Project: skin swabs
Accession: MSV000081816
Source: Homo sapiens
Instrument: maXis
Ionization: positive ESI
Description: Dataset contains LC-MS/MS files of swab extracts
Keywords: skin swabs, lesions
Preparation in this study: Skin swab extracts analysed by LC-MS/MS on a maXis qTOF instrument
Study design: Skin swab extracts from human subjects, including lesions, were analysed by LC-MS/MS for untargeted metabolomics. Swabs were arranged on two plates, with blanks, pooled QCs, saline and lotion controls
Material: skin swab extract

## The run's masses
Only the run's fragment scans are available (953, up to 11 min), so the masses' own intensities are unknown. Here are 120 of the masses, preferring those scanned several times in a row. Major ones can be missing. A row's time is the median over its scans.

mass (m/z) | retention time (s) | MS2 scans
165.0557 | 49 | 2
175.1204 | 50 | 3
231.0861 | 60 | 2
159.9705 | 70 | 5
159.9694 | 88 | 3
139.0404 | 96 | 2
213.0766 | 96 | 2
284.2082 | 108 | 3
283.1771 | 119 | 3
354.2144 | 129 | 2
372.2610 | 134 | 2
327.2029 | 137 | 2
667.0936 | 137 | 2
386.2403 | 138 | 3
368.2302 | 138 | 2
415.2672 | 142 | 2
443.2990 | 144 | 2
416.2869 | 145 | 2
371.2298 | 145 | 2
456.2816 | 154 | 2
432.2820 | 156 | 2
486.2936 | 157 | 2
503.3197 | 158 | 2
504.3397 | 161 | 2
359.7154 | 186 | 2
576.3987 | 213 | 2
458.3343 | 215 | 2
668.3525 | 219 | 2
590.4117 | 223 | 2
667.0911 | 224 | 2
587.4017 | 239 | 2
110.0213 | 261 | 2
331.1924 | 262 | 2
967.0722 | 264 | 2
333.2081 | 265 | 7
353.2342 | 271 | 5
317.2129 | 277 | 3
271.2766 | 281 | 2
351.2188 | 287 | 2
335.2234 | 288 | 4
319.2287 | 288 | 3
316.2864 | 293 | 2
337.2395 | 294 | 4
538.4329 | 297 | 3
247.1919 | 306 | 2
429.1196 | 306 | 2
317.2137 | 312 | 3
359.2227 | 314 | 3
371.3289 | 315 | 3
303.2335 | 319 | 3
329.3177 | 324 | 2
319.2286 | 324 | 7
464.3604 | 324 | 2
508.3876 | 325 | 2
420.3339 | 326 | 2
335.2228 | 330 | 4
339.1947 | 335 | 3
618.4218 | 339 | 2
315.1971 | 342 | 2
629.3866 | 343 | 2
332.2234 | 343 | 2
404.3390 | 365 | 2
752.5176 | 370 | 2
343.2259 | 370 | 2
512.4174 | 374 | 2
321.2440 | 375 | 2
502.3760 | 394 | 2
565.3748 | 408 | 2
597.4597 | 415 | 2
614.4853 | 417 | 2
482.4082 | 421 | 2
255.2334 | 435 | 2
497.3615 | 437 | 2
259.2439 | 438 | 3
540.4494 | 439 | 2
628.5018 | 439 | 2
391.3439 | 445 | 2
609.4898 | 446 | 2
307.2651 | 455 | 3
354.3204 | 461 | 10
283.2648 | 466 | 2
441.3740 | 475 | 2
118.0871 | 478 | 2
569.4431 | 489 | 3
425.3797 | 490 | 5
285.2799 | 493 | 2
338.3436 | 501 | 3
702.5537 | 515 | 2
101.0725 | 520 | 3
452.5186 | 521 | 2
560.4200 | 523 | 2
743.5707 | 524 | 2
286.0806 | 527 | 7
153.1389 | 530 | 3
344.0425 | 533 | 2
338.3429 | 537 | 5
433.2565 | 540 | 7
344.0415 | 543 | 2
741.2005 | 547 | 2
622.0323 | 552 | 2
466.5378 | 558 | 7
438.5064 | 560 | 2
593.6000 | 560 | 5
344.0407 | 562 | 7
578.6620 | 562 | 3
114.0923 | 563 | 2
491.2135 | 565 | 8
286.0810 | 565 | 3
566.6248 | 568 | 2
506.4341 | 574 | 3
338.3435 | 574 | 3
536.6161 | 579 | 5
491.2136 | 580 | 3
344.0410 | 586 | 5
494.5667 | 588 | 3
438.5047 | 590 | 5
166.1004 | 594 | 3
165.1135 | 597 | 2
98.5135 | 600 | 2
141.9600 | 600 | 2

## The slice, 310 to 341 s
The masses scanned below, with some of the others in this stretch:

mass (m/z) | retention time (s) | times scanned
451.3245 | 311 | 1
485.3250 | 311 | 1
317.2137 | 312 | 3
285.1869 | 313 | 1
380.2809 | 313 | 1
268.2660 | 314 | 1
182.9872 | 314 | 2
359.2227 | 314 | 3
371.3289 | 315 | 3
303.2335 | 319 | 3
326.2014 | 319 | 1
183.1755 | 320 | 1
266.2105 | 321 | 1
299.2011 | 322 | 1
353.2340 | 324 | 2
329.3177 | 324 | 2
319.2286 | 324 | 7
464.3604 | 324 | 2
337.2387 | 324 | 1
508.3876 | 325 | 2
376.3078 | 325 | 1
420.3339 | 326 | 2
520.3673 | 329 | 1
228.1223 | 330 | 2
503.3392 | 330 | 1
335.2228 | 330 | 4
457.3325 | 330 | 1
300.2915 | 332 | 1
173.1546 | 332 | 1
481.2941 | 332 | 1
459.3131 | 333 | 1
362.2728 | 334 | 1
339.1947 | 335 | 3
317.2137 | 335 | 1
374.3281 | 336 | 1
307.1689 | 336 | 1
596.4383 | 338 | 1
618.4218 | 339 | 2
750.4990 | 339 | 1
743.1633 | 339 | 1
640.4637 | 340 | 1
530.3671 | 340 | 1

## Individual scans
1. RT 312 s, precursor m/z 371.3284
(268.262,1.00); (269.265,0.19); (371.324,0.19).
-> Best ion formula, uncertain: C21H43N2O3+.
Peak formulas, by exact mass: m/z 268.262 C17H34NO+; m/z 371.324 C21H43N2O3+ precursor

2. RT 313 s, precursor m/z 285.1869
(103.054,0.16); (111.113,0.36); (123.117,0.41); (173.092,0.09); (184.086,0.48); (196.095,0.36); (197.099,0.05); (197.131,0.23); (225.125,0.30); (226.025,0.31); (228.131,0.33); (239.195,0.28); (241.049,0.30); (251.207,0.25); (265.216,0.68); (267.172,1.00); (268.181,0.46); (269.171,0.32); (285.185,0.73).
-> Best ion formula, uncertain: C19H25O2+. This scan alone may not settle the call.

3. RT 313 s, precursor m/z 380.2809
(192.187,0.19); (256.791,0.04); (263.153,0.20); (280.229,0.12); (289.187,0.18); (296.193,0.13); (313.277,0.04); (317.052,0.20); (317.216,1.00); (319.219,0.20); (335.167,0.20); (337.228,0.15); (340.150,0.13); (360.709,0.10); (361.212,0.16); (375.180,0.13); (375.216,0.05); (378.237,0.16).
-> Best ion formula, uncertain: C22H38NO4+. This scan alone may not settle the call. Much of the strong signal is not assigned to this ion.

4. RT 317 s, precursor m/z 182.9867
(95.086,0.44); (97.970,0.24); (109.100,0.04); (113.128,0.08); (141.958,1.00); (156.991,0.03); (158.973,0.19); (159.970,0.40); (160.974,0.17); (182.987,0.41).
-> Reads as iron adduct ion (FeC5H7N2O2+).

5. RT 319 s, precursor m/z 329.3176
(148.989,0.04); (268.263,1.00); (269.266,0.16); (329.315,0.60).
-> [M+H]+ of C19H40N2O2; probably N,N-dimethyl-3-(tetradecanoylamino)propan-1-amine oxide, CCCCCCCCCCCCCC(=O)NCCC[N+](C)(C)[O-] or a near isomer.
Peak formulas, by exact mass: m/z 268.263 C17H34NO+ (C2H7NO lost); m/z 329.315 C19H41N2O2+ precursor

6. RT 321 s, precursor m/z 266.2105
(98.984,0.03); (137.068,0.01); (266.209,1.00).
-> Best ion formula, uncertain: C14H29NNaO2+. Another ion of the same compound would help confirm this.

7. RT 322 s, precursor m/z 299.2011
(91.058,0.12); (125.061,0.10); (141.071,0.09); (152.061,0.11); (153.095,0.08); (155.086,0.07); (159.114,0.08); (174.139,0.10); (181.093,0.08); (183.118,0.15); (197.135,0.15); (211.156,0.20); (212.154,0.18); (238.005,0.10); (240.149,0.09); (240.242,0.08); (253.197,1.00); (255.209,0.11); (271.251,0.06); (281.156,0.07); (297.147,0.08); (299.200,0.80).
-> Ion C20H27O2+, likely [M+H]+ of C20H26O2; structure open.
Peak formulas, by exact mass: m/z 125.061 C7H9O2+; m/z 141.071 C11H9+; m/z 155.086 C12H11+; m/z 183.118 C14H15+; m/z 253.197 C19H25+ (CH2O2 lost); m/z 255.209 C19H27+ (CO2 lost); m/z 299.200 C20H27O2+ precursor

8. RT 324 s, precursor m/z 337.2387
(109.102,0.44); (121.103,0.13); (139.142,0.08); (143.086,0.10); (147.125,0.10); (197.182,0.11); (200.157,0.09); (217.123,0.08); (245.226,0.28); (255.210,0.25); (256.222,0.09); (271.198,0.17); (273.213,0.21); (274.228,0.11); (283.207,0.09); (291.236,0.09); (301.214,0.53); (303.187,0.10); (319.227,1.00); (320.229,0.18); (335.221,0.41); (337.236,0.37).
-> The ion is C20H33O4+.
Peak formulas, by exact mass: m/z 109.102 C8H13+; m/z 121.103 C9H13+; m/z 143.086 C11H11+; m/z 245.226 C18H29+ (C2H4O4 lost); m/z 255.210 C19H27+; m/z 283.207 C20H27O+ (3 H2O lost); m/z 301.214 C20H29O2+ (2 H2O lost); m/z 319.227 C20H31O3+ (H2O lost); m/z 337.236 C20H33O4+ precursor

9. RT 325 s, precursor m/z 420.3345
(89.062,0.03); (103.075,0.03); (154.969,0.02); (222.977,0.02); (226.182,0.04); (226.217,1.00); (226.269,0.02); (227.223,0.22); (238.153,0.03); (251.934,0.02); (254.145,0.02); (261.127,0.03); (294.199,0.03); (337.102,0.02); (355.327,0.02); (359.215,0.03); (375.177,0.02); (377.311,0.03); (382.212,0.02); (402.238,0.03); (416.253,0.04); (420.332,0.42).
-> [M+H]+ of C22H45NO6; a weak lead is CCCCCCCCCCCC(=O)NCCOCCOCCOCCOCCO or something close to it. This scan alone may not settle the call.
Peak formulas, by exact mass: m/z 226.217 C14H28NO+; m/z 420.332 C22H46NO6+ precursor

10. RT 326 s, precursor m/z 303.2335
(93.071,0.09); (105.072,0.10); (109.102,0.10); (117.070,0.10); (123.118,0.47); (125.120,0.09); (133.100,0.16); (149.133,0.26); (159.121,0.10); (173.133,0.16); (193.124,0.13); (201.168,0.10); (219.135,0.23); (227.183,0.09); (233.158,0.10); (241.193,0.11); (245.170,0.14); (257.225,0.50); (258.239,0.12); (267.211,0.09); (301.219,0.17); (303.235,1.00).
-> The ion is C20H31O2+.
Peak formulas, by exact mass: m/z 93.071 C7H9+; m/z 109.102 C8H13+; m/z 117.070 C9H9+; m/z 123.118 C9H15+; m/z 133.100 C10H13+; m/z 149.133 C11H17+; m/z 173.133 C13H17+; m/z 193.124 C12H17O2+; m/z 219.135 C14H19O2+ (C6H12 lost); m/z 241.193 C18H25+ (C2H6O2 lost); m/z 257.225 C19H29+ (CH2O2 lost); m/z 267.211 C20H27+ (2 H2O lost)

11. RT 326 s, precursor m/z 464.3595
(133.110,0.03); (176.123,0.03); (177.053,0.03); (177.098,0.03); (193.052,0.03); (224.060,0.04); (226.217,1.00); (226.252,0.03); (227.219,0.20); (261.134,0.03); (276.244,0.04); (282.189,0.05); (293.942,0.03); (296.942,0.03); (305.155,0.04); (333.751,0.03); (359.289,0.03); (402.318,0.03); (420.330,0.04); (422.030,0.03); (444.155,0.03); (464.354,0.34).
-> [M+H]+ of C24H49NO7; probably CCCCCCCCCCCC(=O)NCCOCCOCCOCCOCCOCCO or a near isomer.
Peak formulas, by exact mass: m/z 226.217 C14H28NO+; m/z 282.189 C12H28NO6+; m/z 420.330 C22H46NO6+ (C2H4O lost); m/z 464.354 C24H50NO7+ precursor

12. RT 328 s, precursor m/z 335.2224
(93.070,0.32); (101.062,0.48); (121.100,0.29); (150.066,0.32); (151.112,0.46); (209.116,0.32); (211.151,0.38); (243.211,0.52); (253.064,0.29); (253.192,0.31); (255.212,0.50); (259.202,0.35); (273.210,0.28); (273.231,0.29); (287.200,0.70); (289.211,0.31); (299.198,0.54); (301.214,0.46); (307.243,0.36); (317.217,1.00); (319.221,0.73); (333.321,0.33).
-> Ion C20H31O4+, likely [M+H]+ of C20H30O4; structure open.

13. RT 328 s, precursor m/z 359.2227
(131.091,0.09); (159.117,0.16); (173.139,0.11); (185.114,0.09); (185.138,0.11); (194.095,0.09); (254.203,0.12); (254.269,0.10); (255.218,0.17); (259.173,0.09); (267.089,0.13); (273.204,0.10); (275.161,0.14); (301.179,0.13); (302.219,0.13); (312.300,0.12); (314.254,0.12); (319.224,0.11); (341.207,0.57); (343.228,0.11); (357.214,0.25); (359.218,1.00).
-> The ion is C20H32NaO4+. This scan alone may not settle the call.

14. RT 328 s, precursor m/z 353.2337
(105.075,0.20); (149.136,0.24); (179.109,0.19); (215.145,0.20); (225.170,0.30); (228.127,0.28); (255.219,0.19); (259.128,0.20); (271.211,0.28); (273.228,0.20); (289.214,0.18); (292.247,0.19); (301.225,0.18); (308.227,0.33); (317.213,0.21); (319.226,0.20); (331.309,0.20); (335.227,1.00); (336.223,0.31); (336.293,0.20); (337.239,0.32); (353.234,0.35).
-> Best ion formula, uncertain: C20H33O5+. Much of the strong signal is not assigned to this ion.

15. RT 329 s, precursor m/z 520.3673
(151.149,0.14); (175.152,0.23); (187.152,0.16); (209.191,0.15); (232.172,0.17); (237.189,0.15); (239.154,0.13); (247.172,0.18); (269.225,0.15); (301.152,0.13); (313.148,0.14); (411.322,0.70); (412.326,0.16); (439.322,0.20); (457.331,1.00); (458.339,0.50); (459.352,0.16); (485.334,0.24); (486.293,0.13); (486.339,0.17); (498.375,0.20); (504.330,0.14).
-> Best ion formula, uncertain: C30H50NO6+. This scan alone may not settle the call.
Peak formulas, by exact mass: m/z 151.149 C11H19+; m/z 209.191 C14H25O+; m/z 232.172 C15H22NO+; m/z 247.172 C16H23O2+; m/z 269.225 C20H29+; m/z 411.322 C28H43O2+; m/z 439.322 C29H43O3+; m/z 457.331 C29H45O4+ (CH5NO2 lost); m/z 504.330 C29H46NO6+ (CH4 lost)

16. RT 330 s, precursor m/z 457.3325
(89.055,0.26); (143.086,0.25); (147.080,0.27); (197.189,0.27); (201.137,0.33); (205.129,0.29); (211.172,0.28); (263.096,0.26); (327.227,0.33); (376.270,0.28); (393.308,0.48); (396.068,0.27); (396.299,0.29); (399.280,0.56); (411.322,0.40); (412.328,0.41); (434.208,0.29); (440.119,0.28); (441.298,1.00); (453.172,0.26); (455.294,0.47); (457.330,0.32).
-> The ion is C29H45O4+. This scan alone may not settle the call. Much of the strong signal is not assigned to this ion.

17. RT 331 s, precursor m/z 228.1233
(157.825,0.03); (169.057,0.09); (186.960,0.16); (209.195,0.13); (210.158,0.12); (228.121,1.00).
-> Best ion formula, uncertain: C9H19NNaO4+. Another ion of the same compound would help confirm this.

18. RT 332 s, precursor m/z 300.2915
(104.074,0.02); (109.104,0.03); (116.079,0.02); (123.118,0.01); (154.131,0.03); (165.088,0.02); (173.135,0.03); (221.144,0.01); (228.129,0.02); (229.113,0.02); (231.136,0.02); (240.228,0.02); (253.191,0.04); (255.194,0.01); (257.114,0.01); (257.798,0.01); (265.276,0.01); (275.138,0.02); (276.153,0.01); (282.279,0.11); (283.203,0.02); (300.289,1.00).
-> Best ion formula, uncertain: C18H38NO2+.

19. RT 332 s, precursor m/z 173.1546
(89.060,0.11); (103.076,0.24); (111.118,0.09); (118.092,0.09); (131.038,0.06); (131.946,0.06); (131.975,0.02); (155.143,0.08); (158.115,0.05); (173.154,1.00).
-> Ion C10H21O2+, likely [M+H]+ of C10H20O2; structure open.
Chance of each structure for C10H20O2 [M+H]+: Methyl nonanoate, CCCCCCCCC(=O)OC 0.39; Isoamyl isovalerate, CC(C)CCOC(=O)CC(C)C 0.05; Capric acid, CCCCCCCCCC(=O)O 0.05; 2-(2-methylpentyl)-1,4-dioxane, CCCC(C)CC1COCCO1 0.04; other 0.47
Peak formulas, by exact mass: m/z 103.076 C5H11O2+ (C5H10 lost); m/z 111.118 C8H15+ (C2H6O2 lost); m/z 155.143 C10H19O+ (H2O lost); m/z 173.154 C10H21O2+ precursor

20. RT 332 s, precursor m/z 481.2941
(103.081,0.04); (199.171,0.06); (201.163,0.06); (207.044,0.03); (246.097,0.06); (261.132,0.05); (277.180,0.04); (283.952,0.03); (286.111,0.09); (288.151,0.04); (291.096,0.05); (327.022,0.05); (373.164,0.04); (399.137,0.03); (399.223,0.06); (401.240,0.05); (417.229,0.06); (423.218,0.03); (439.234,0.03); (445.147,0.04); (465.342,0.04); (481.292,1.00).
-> The ion is C28H42NaO5+. Another ion of the same compound would help confirm this.

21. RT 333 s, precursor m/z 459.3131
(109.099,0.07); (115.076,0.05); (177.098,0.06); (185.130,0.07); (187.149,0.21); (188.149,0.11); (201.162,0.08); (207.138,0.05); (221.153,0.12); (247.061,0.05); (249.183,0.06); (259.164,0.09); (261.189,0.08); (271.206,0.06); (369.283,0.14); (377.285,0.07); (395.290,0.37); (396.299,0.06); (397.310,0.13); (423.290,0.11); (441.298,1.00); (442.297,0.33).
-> Ion C28H43O5+, likely [M+H]+ of C28H42O5; structure open.
Peak formulas, by exact mass: m/z 109.099 C8H13+; m/z 115.076 C6H11O2+; m/z 185.130 C14H17+; m/z 187.149 C14H19+; m/z 201.162 C15H21+; m/z 207.138 C13H19O2+; m/z 221.153 C14H21O2+; m/z 247.061 C13H11O5+; m/z 249.183 C16H25O2+; m/z 271.206 C19H27O+; m/z 377.285 C27H37O+; m/z 395.290 C27H39O2+ (CH2O2 + H2O lost); m/z 397.310 C27H41O2+ (CH2O3 lost); m/z 423.290 C28H39O3+ (2 H2O lost); m/z 441.298 C28H41O4+ (H2O lost)

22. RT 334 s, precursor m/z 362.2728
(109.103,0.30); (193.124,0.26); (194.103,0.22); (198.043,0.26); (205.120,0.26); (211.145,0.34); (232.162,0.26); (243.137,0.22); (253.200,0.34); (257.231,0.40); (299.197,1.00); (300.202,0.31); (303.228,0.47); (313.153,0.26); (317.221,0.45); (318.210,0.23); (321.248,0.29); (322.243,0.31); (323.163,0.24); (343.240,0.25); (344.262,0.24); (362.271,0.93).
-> Best ion formula, uncertain: C22H36NO3+. This scan alone may not settle the call. Much of the strong signal is not assigned to this ion.

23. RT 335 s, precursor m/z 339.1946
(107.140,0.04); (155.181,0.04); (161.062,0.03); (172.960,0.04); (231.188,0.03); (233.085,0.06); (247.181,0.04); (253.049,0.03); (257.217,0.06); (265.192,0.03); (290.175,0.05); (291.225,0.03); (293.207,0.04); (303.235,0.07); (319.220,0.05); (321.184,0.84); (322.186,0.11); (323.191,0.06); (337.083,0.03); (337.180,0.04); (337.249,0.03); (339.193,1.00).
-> Ion C20H28NaO3+, likely [M+Na]+ of C20H28O3; structure open. This scan alone may not settle the call.
Chance of each structure for C20H28O3 [M+Na]+: CC(C)(O)c1ccc2c(c1)CCC1C(C)(C(=O)O)CCCC21C 0.16; CC(C)c1ccc2c(c1)C(O)CC1C(C)(C(=O)O)CCCC21C 0.08; other 0.76
Peak formulas, by exact mass: m/z 321.184 C20H26NaO2+ (H2O lost); m/z 339.193 C20H28NaO3+ precursor

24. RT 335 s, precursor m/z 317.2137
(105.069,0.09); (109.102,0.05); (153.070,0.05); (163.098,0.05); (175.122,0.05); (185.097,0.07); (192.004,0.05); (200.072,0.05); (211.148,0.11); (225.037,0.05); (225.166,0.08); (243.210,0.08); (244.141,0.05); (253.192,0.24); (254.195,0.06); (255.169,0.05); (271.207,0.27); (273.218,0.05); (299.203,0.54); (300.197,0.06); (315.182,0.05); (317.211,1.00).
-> Appears at about the same time as scan 12, and together they fit one molecule, C20H30O4, as [M+H]+ there and [M+H-H2O]+ here. That would make the ion C20H29O3+.
Peak formulas, by exact mass: m/z 105.069 C8H9+; m/z 109.102 C8H13+; m/z 153.070 C12H9+; m/z 185.097 C13H13O+; m/z 211.148 C16H19+; m/z 225.166 C17H21+ (C3H8O3 lost); m/z 243.210 C18H27+ (C2H2O3 lost); m/z 253.192 C19H25+ (CH2O2 + H2O lost); m/z 271.207 C19H27O+ (CH2O2 lost); m/z 273.218 C19H29O+ (CO2 lost); m/z 299.203 C20H27O2+ (H2O lost); m/z 317.211 C20H29O3+ precursor

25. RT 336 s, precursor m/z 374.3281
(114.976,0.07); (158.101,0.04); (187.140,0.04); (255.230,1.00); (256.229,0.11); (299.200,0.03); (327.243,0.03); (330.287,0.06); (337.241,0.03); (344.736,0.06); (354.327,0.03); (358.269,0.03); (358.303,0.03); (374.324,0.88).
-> Best ion formula, uncertain: C21H44NO4+. This scan alone may not settle the call.
Peak formulas, by exact mass: m/z 255.230 C16H31O2+; m/z 256.229 C15H30NO2+; m/z 374.324 C21H44NO4+ precursor

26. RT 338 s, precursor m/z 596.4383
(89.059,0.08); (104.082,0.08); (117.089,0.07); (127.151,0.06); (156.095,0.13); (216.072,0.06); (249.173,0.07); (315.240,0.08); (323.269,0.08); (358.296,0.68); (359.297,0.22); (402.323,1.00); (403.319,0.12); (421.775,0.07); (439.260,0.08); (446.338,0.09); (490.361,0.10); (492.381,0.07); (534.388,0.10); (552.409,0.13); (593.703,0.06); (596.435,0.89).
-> By mass alone: 104.082 C3H10N3O+, 89.059 C4H9O2+. No confident formula. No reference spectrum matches.

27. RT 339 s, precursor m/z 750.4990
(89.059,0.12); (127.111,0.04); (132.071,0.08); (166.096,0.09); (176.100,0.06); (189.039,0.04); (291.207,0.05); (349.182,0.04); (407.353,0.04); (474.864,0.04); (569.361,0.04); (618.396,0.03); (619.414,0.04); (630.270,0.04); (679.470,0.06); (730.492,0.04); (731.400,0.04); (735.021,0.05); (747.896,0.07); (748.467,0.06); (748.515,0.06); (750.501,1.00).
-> Mass differences fit HF to 730.492. By mass alone: 89.059 C4H9O2+. No confident formula. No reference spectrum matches.

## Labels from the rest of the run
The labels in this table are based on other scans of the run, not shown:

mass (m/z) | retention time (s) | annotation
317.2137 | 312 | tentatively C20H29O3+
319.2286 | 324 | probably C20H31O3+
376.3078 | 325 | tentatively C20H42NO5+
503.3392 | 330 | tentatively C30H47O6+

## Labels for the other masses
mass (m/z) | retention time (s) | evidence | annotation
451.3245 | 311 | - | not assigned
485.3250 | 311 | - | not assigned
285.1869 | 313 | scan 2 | tentatively C19H25O2+
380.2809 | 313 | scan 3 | tentatively C22H38NO4+ (the spectrum may be mixed)
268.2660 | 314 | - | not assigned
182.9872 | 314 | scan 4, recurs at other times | probably an iron adduct ion (perhaps background, or a peak's tail)
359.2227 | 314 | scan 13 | probably C20H32NaO4+
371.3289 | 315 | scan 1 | tentatively C21H43N2O3+
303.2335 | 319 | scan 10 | C20H31O2+
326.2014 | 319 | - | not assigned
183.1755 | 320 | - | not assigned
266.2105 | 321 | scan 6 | tentatively C14H29NNaO2+
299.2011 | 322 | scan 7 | probably C20H26O2 [M+H]+
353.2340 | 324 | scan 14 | tentatively C20H33O5+ (the spectrum may be mixed)
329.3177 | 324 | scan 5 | likely N,N-dimethyl-3-(tetradecanoylamino)propan-1-amine oxide or an isomer, C19H40N2O2 [M+H]+, usually a lab contaminant
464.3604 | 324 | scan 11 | likely CCCCCCCCCCCC(=O)NCCOCCOCCOCCOCCOCCO or an isomer, C24H49NO7 [M+H]+, usually a lab contaminant
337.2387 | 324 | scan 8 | C20H33O4+
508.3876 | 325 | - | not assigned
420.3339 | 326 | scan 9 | tentatively CCCCCCCCCCCC(=O)NCCOCCOCCOCCOCCO or an isomer, C22H45NO6 [M+H]+, usually a lab contaminant
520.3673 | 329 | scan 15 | tentatively C30H50NO6+
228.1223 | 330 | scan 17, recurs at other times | tentatively C9H19NNaO4+ (perhaps background, or a peak's tail)
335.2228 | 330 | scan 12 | probably C20H30O4 [M+H]+
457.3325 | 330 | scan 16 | probably C29H45O4+ (the spectrum may be mixed)
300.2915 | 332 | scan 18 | tentatively C18H38NO2+
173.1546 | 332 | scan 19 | probably C10H20O2 [M+H]+
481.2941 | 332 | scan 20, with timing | probably [M+Na]+ of the molecule that gives 459.3131 (C28H42O5)
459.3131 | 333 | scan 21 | probably C28H42O5 [M+H]+
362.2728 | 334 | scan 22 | tentatively C22H36NO3+ (the spectrum may be mixed)
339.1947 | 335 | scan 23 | probably C20H28O3 [M+Na]+
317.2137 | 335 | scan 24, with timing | probably [M+H-H2O]+ of the molecule that gives 335.2228 (C20H30O4)
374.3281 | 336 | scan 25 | tentatively C21H44NO4+
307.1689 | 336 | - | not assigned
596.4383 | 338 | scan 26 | not assigned
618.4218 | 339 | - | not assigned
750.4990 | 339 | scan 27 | not assigned
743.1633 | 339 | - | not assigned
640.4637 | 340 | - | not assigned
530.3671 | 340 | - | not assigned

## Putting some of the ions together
- At 330 s, 2 masses probably come from one molecule, C20H30O4: 335.2228 [M+H]+ and 317.2137 [M+H-H2O]+.
- At 333 s, 2 masses probably come from one molecule, C28H42O5: 459.3131 [M+H]+ and 481.2941 [M+Na]+.